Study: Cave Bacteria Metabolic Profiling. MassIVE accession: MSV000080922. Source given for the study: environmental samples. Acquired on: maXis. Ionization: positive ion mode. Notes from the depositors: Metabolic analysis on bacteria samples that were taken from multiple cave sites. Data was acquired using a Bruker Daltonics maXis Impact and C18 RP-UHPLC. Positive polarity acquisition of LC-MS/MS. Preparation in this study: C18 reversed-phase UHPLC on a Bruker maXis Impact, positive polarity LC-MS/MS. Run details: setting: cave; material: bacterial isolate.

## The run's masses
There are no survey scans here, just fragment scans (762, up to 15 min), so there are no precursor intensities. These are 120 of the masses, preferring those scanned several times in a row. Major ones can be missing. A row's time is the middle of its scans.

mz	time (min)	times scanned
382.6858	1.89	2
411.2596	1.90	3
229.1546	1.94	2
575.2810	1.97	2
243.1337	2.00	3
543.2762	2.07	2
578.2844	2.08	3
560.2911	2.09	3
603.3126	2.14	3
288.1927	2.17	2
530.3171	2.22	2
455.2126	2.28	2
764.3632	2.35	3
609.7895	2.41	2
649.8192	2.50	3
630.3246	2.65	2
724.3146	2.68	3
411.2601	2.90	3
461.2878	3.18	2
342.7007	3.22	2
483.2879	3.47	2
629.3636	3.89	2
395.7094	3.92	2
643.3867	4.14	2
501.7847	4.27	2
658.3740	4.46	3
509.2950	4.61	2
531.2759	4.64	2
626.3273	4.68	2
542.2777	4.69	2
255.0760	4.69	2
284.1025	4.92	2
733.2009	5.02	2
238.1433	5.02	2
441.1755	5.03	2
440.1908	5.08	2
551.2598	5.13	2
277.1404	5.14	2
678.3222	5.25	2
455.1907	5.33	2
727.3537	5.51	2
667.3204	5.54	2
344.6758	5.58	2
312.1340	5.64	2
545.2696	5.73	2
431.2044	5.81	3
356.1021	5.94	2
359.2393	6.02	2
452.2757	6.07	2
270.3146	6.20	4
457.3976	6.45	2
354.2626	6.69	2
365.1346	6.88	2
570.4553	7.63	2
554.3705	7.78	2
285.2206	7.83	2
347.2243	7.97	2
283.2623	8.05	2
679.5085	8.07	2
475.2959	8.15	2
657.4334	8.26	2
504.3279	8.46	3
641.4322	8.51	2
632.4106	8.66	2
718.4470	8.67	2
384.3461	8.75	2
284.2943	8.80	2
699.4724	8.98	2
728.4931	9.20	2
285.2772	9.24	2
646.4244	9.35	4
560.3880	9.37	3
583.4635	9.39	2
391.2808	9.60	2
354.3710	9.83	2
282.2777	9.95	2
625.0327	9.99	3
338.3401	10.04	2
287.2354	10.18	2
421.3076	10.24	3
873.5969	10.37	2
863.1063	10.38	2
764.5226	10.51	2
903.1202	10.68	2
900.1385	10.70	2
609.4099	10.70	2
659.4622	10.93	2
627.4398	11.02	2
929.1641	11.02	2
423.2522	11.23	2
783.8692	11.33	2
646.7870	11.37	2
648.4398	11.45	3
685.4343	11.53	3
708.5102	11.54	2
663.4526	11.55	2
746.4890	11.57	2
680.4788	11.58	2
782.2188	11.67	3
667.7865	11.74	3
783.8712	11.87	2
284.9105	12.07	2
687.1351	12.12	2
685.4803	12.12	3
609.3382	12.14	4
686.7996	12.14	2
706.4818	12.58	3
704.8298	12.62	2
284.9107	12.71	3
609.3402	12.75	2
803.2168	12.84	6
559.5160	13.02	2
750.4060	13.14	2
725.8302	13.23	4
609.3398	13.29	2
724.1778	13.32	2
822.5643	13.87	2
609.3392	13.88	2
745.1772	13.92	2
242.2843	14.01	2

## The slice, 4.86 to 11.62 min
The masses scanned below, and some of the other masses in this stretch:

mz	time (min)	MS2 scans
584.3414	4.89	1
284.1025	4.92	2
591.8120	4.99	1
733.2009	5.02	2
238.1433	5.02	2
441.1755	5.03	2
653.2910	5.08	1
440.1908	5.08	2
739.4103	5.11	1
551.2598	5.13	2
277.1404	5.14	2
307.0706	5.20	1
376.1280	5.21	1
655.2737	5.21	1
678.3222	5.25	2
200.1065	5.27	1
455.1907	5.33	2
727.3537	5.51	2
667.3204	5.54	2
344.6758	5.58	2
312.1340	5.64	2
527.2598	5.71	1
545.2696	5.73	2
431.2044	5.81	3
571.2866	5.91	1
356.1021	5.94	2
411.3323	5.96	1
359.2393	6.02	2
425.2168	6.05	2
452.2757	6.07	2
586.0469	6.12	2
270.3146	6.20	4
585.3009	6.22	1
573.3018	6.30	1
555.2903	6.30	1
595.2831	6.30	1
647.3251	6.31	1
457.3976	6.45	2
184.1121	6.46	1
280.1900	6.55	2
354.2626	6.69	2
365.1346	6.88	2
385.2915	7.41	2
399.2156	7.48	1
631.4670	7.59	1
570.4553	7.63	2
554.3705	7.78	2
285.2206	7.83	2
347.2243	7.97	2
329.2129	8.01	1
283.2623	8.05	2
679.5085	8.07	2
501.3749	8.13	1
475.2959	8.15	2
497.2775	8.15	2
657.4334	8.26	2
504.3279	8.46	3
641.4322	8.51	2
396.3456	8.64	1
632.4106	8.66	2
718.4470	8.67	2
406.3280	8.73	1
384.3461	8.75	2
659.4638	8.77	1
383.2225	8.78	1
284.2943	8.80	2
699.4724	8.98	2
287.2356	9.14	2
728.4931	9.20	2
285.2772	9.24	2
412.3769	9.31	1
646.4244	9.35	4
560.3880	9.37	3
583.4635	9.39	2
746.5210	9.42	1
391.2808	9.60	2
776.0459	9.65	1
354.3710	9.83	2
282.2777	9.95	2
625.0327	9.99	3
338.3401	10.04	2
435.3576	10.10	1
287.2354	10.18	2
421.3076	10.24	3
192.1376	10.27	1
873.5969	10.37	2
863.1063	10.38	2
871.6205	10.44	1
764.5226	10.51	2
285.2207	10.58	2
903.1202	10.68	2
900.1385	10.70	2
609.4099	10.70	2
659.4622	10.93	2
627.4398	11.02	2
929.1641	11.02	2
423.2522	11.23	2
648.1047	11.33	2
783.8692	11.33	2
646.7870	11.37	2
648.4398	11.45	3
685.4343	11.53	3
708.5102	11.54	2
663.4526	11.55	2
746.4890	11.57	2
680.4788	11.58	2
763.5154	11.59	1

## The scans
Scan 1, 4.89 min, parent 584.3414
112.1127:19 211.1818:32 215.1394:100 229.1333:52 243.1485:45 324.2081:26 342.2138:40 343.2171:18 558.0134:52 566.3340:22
Losses from the precursor: H2O to 566.3340. By mass alone: 112.1127 C7H14N+. Formula: undetermined. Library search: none.

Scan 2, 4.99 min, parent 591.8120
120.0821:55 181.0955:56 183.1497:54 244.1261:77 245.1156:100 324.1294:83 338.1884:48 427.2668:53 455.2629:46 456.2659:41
Formula: undetermined. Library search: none.

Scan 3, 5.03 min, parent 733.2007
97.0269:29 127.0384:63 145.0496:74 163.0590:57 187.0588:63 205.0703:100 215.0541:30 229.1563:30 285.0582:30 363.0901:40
Formula: undetermined. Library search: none.

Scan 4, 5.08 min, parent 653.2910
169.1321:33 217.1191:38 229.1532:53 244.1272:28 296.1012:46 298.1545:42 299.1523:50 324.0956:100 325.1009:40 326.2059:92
Formula: undetermined. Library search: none.

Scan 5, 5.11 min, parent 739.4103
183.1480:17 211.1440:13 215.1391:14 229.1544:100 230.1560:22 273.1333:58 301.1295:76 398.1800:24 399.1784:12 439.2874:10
Formula: undetermined. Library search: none.

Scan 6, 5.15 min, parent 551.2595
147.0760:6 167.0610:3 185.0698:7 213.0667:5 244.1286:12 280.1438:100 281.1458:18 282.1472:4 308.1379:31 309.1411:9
Likely formula C28H34N6O6 ([M+H]+, ion C28H35N6O6+). Class: Carboxylic acids and derivatives.
Fragment ions:
  244.1286: C10H18N3O4+
  213.0667: C12H9N2O2+
  147.0760: C5H11N2O3+

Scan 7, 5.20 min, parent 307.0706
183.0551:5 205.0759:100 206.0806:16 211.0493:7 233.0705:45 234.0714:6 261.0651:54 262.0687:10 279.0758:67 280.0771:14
Likely formula C17H10N2O4 ([M+H]+, ion C17H11N2O4+).
Ranked candidates for C17H10N2O4 [M+H]+:
  0.14 O=C(O)c1cc2c([nH]c3ccccc32)c(C(=O)c2ccco2)n1 (in silico)
  0.03 O=Cc1ccc(-c2nc(C(=O)O)cc3c2[nH]c2ccccc23)o1 (in silico)
  0.83 not listed
Fragment ions:
  279.0758: C16H11N2O3+
  261.0651: C16H9N2O2+
  233.0705: C15H9N2O+
  211.0493: C12H7N2O2+
  205.0759: C14H9N2+
  183.0551: C11H7N2O+

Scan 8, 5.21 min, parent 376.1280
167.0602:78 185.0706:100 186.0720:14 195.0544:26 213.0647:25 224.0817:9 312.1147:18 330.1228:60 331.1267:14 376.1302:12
Likely formula C21H17N3O4 ([M+H]+, ion C21H18N3O4+).
Ranked candidates for C21H17N3O4 [M+H]+:
  0.17 O=C(NC(Cc1ccc(O)cc1)C(=O)O)c1cc2c(cn1)[nH]c1ccccc12
  0.16 O=C(NC(Cc1ccc(O)cc1)C(=O)O)c1nccc2c1[nH]c1ccccc12 (in silico)
  0.67 not listed
Fragment ions:
  376.1302: C21H18N3O4+ precursor
  330.1228: C20H16N3O2+
  312.1147: C20H14N3O+
  224.0817: C13H10N3O+
  213.0647: C12H9N2O2+
  195.0544: C12H7N2O+
  185.0706: C11H9N2O+
  167.0602: C11H7N2+

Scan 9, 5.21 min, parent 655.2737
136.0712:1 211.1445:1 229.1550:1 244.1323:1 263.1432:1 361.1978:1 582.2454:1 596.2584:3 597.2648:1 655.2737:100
Formula candidates: C33H44NaO12+, score 0.10. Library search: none.

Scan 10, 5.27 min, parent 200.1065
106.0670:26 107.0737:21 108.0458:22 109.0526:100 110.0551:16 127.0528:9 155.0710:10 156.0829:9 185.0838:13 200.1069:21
Likely formula C13H13NO ([M+H]+, ion C13H14NO+).
Ranked candidates for C13H13NO [M+H]+:
  0.32 p-(p-Toluidino)phenol, Cc1ccc(Nc2ccc(O)cc2)cc1
  0.06 3-(4-methylanilino)phenol, Cc1ccc(Nc2cccc(O)c2)cc1
  0.62 not listed
Fragment ions:
  200.1069: C13H14NO+ precursor
  127.0528: C10H7+
  108.0458: C6H6NO+
  106.0670: C7H8N+

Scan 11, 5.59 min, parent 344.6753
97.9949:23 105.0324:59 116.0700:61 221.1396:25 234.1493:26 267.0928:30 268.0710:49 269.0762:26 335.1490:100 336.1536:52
By mass alone: 116.0700 C5H10NO2+. Formula: undetermined. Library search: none.

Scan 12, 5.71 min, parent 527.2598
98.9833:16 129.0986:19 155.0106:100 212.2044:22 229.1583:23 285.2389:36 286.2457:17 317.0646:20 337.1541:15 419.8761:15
Ion formula C23H44O11P+; adduct and structure open. This ion alone may not settle the call.
Fragment ions:
  317.0646: C9H18O10P+
  229.1583: C16H21O+
  155.0106: C3H8O5P+
  98.9833: H4O4P+

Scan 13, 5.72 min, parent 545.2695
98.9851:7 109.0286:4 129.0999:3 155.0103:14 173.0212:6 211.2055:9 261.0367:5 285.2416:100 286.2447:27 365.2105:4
Likely the lipid LPI 14:0 (C23H45O12P, [M+H]+).
Fragment ions:
  285.2416: C17H33O3+
  211.2055: C14H27O+
  173.0212: C3H10O6P+
  155.0103: C3H8O5P+
  109.0286: C6H5O2+
  98.9851: H4O4P+

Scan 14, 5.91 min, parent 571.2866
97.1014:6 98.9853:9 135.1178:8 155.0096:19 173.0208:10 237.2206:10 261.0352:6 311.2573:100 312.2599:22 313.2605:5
Tentatively the lipid LPI 16:1 (C25H47O12P, [M+H]+).
Fragment ions:
  311.2573: C19H35O3+
  237.2206: C16H29O+
  173.0208: C3H10O6P+
  155.0096: C3H8O5P+
  135.1178: C10H15+
  98.9853: H4O4P+
  97.1014: C7H13+

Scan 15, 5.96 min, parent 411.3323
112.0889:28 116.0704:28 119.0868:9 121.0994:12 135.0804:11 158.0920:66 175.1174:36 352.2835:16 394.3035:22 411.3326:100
Likely formula C22H42N4O3 ([M+H]+, ion C22H43N4O3+).
Fragment ions:
  411.3326: C22H43N4O3+ precursor
  394.3035: C22H40N3O3+
  352.2835: C21H38NO3+
  175.1174: C6H15N4O2+
  158.0920: C6H12N3O2+
  135.0804: C9H11O+
  121.0994: C9H13+
  119.0868: C9H11+
  116.0704: C5H10NO2+

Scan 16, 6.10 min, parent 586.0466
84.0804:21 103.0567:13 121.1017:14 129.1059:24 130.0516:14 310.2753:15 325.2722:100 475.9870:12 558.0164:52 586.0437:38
Losses from the precursor: C2H4 to 558.0164. By mass alone: 84.0804 C5H10N+. Formula: undetermined. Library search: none.

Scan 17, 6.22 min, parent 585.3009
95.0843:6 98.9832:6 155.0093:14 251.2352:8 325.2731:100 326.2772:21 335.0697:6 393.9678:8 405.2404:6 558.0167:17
Likely the lipid LPI 17:1 (C26H49O12P, [M+H]+).
Fragment ions:
  405.2404: C20H38O6P+
  325.2731: C20H37O3+
  251.2352: C17H31O+
  155.0093: C3H8O5P+
  98.9832: H4O4P+
  95.0843: C7H11+

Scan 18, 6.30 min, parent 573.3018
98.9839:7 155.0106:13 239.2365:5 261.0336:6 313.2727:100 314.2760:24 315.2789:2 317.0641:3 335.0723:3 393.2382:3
Likely the lipid LPI 16:0 (C25H49O12P, [M+H]+).
Fragment ions:
  313.2727: C19H37O3+
  239.2365: C16H31O+
  155.0106: C3H8O5P+
  98.9839: H4O4P+

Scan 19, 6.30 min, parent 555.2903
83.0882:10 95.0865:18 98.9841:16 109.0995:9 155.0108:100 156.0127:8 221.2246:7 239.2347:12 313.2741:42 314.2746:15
Appears at about the same time as scan 18, and together they fit one molecule, C25H49O12P, as [M+H]+ there and [M+H-H2O]+ here. Tentatively the lipid LPI 16:0 (C25H49O12P, [M+H-H2O]+). A better scan would help confirm this.
Fragment ions:
  313.2741: C19H37O3+
  239.2347: C16H31O+
  221.2246: C16H29+
  155.0108: C3H8O5P+
  109.0995: C8H13+
  98.9841: H4O4P+
  95.0865: C7H11+

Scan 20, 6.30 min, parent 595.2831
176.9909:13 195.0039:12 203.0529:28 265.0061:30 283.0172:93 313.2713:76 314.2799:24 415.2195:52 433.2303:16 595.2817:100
Comes out with scan 18, and the two masses fit one molecule, C25H49O12P, as [M+H]+ there and [M+Na]+ here. That would make the ion C25H49NaO12P+.

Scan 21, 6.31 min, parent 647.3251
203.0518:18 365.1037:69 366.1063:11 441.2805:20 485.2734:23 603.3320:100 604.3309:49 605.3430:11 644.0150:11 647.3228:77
Losses from the precursor: CO2 to 603.3320, C6H10O5 to 485.2734. Formula: undetermined. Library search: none.

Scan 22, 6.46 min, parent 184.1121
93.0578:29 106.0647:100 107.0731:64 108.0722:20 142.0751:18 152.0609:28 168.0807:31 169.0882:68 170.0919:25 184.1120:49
Likely formula C13H13N ([M+H]+, ion C13H14N+). A better scan would help confirm this.
Ranked candidates:
  0.28 3-Methyl-N-phenylaniline, Cc1cccc(Nc2ccccc2)c1 as [M+H]+
  0.07 4-methyl-N-phenylaniline, Cc1ccc(Nc2ccccc2)cc1 as [M+H]+
  0.04 3,5-dimethyl-1-phenylpyridin-1-ium, Cc1cc(C)c[n+](-c2ccccc2)c1 as [M]+
  0.61 not listed
Fragment ions:
  184.1120: C13H14N+ precursor
  168.0807: C12H10N+
  106.0647: C7H8N+

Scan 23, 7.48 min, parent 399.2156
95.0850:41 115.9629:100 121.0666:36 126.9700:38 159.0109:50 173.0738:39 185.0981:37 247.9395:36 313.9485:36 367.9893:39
Ion formula probably C24H31O5+. A better scan would help confirm this. Much of the strong signal is not assigned to this ion.

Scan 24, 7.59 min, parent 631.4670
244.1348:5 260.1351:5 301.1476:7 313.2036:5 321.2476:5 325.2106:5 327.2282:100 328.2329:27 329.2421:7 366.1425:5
Ion formula probably C40H64NaO4+. A better scan would help confirm this.
Fragment ions:
  329.2421: C20H34NaO2+
  325.2106: C20H30NaO2+

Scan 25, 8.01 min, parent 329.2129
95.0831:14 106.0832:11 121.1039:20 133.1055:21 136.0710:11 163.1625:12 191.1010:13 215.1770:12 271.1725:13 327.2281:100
Ion formula probably C18H33O3S+. This ion alone may not settle the call. Much of the strong signal is not assigned to this ion.

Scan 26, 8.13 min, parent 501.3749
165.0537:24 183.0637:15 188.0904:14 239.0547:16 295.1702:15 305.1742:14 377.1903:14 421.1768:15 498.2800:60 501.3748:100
Formula: undetermined. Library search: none.

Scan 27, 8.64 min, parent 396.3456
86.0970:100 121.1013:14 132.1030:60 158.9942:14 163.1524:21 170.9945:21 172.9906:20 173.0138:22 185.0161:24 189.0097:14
Ion formula probably C24H46NO3+. Much of the strong signal is not assigned to this ion.

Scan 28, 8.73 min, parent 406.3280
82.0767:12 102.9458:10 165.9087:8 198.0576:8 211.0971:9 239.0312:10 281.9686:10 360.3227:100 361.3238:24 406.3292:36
Ion formula probably C25H44NO3+. A better scan would help confirm this.
Ranked candidates for C25H43NO3 [M+H]+:
  0.07 Minaxolone, CCOC1CC2(C)C(CCC3C4CCC(C(C)=O)C4(C)CC(N(C)C)C32)CC1O
  0.04 2-amino-3-(4-hexadecoxyphenyl)propanoic acid, CCCCCCCCCCCCCCCCOc1ccc(CC(N)C(=O)O)cc1
  0.03 2-(1-methyl-4-octadecanoylpyrrol-2-yl)acetic acid, CCCCCCCCCCCCCCCCCC(=O)c1cc(CC(=O)O)n(C)c1
  0.86 not listed
Fragment ions:
  406.3292: C25H44NO3+ precursor
  360.3227: C24H42NO+

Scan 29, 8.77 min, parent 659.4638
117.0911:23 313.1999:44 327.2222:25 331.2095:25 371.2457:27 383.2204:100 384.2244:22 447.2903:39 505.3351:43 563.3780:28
Formula: undetermined. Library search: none.

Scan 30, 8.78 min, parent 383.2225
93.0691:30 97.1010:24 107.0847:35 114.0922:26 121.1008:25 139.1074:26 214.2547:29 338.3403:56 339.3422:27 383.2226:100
By mass alone: 97.1010 C7H13+. Formula: undetermined. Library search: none.

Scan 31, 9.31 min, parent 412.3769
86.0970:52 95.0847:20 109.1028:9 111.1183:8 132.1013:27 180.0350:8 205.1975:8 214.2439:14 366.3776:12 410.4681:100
By mass alone: 111.1183 C8H15+, 109.1028 C8H13+, 86.0970 C5H12N+. Formula: undetermined. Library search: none.

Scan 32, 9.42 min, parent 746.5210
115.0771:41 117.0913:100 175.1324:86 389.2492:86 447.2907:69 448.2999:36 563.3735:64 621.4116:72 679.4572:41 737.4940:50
By mass alone: 115.0771 C6H11O2+. Formula: undetermined. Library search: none.

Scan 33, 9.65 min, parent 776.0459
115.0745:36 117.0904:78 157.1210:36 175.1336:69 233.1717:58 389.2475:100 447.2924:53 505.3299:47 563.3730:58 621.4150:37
Formula: undetermined. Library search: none.

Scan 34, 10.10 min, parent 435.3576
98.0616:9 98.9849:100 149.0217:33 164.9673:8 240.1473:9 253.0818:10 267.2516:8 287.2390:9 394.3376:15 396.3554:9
[M+H]+ of C24H51O4P; best candidate, uncertain: Tris(2-ethylhexyl)phosphate, CCCCC(CC)COP(=O)(OCC(CC)CCCC)OCC(CC)CCCC.
Ranked candidates for C24H51O4P [M+H]+:
  0.58 Tris(2-ethylhexyl)phosphate, CCCCC(CC)COP(=O)(OCC(CC)CCCC)OCC(CC)CCCC
  0.42 not listed
Fragment ions:
  98.9849: H4O4P+

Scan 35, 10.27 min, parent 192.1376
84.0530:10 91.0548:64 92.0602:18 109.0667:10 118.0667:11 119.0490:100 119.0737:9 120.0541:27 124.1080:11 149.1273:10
Likely formula C12H17NO ([M+H]+, ion C12H18NO+). A better scan would help confirm this.
Ranked candidates for C12H17NO [M+H]+:
  0.23 DEET, CCN(CC)C(=O)c1cccc(C)c1
  0.77 not listed
Fragment ions:
  119.0490: C8H7O+
  118.0667: C8H8N+
  109.0667: C7H9O+
  91.0548: C7H7+

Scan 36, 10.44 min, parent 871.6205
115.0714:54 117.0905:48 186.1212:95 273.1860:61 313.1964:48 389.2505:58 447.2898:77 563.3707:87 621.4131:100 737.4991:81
Formula: undetermined. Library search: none.

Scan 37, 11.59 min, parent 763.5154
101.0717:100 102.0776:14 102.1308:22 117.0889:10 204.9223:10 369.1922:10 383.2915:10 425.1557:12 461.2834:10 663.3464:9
By mass alone: 101.0717 C4H9N2O+. Formula: undetermined. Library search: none.

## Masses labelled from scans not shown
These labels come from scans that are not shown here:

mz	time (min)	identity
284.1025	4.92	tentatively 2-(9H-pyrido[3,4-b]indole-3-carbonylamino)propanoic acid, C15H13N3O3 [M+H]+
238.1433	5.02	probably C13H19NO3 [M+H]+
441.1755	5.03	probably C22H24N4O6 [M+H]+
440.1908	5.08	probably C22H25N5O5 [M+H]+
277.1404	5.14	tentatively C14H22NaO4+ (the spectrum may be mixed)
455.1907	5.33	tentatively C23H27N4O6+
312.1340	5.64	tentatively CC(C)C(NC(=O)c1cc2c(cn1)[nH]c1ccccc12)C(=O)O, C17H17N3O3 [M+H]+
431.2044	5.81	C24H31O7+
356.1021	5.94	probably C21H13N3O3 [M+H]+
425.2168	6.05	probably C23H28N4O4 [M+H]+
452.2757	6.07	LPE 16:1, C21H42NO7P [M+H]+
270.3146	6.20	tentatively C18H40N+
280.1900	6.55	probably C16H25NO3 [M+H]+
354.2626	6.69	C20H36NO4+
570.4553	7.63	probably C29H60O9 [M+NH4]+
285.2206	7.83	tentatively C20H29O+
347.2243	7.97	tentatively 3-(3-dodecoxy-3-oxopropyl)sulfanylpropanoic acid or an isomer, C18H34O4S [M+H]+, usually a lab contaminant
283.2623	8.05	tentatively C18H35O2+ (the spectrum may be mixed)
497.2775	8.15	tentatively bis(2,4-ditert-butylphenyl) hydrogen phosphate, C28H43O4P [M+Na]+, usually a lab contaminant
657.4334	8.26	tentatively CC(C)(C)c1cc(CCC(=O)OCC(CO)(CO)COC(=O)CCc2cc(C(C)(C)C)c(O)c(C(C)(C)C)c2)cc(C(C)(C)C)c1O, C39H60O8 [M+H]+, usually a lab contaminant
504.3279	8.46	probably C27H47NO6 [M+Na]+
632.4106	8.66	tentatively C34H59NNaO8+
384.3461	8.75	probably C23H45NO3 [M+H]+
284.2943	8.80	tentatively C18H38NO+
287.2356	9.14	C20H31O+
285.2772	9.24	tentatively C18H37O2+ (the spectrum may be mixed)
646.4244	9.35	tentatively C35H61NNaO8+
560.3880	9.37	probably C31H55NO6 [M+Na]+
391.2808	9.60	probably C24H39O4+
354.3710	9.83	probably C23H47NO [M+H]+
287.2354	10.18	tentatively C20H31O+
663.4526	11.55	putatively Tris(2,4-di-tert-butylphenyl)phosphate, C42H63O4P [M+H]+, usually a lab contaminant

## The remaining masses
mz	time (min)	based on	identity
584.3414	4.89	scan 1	unlabelled
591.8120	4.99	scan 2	unlabelled
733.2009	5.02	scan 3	unlabelled
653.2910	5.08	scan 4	unlabelled
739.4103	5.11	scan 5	unlabelled
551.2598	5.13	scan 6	probably C28H34N6O6 [M+H]+
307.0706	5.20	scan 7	probably C17H10N2O4 [M+H]+
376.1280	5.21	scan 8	probably C21H17N3O4 [M+H]+
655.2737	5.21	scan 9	unlabelled
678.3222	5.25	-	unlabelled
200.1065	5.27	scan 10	probably C13H13NO [M+H]+
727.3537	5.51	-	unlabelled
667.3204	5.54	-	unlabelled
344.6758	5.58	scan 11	unlabelled
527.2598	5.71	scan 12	probably C23H44O11P+
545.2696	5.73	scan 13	likely LPI 14:0, C23H45O12P [M+H]+
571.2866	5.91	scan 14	tentatively LPI 16:1, C25H47O12P [M+H]+
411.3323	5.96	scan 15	probably C22H42N4O3 [M+H]+
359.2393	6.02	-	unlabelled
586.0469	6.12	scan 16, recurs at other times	unlabelled (perhaps background, or a peak's tail)
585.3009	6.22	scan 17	likely LPI 17:1, C26H49O12P [M+H]+, often an added standard
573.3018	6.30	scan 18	likely LPI 16:0, C25H49O12P [M+H]+
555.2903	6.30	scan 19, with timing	probably [M+H-H2O]+ of the molecule that gives 573.3018 (likely LPI 16:0)
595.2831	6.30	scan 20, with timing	probably [M+Na]+ of the molecule that gives 573.3018 (likely LPI 16:0)
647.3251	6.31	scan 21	unlabelled
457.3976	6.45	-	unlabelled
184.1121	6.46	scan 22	probably C13H13N [M+H]+
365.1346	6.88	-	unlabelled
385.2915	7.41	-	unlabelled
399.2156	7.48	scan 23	tentatively C24H31O5+ (the spectrum may be mixed)
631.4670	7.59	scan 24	tentatively C40H64NaO4+
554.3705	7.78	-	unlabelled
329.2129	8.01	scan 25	tentatively C18H33O3S+ (the spectrum may be mixed)
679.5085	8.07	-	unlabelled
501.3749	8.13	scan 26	unlabelled
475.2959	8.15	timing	probably [M+H]+ of the molecule that gives 497.2775 (C28H43O4P), usually a lab contaminant
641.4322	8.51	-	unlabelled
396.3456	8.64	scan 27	tentatively C24H46NO3+ (the spectrum may be mixed)
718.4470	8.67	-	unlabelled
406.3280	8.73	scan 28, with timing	tentatively C25H44NO3+, though it may just be [M+Na]+ of the molecule that gives 384.3461 (C23H45NO3)
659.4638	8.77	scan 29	unlabelled
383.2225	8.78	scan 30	unlabelled
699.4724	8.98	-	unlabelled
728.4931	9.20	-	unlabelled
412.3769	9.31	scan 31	unlabelled
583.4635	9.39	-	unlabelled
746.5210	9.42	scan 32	unlabelled
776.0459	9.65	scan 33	unlabelled
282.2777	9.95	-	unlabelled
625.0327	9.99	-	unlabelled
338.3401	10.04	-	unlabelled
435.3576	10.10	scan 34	tentatively Tris(2-ethylhexyl)phosphate, C24H51O4P [M+H]+, usually a lab contaminant
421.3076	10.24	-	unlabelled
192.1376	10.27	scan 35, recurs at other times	probably C12H17NO [M+H]+ (perhaps background, or a peak's tail)
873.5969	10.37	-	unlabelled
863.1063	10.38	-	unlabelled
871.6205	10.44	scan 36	unlabelled
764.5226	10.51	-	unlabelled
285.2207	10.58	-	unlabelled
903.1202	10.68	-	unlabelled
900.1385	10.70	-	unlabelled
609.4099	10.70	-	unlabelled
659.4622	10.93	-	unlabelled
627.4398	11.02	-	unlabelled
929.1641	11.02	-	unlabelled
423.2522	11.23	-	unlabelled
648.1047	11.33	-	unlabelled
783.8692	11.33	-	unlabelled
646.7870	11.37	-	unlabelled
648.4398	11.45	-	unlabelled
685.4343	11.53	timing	probably [M+Na]+ of the molecule that gives 663.4526 (putatively Tris(2,4-di-tert-butylphenyl)phosphate), usually a lab contaminant
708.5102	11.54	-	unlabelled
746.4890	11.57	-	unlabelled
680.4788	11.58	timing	probably [M+NH4]+ of the molecule that gives 663.4526 (putatively Tris(2,4-di-tert-butylphenyl)phosphate), usually a lab contaminant
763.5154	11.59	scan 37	unlabelled

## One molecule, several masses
- At 6.30 min, 3 masses probably come from one molecule, likely LPI 16:0 (C25H49O12P): 573.3018 [M+H]+, 595.2831 [M+Na]+ and 555.2903 [M+H-H2O]+.
- At 8.15 min, 2 masses probably come from one molecule, tentatively bis(2,4-ditert-butylphenyl) hydrogen phosphate (C28H43O4P), usually a lab contaminant: 497.2775 [M+Na]+ and 475.2959 [M+H]+.
- At 11.55 min, 3 masses probably come from one molecule, putatively Tris(2,4-di-tert-butylphenyl)phosphate (C42H63O4P), usually a lab contaminant: 663.4526 [M+H]+, 685.4343 [M+Na]+ and 680.4788 [M+NH4]+.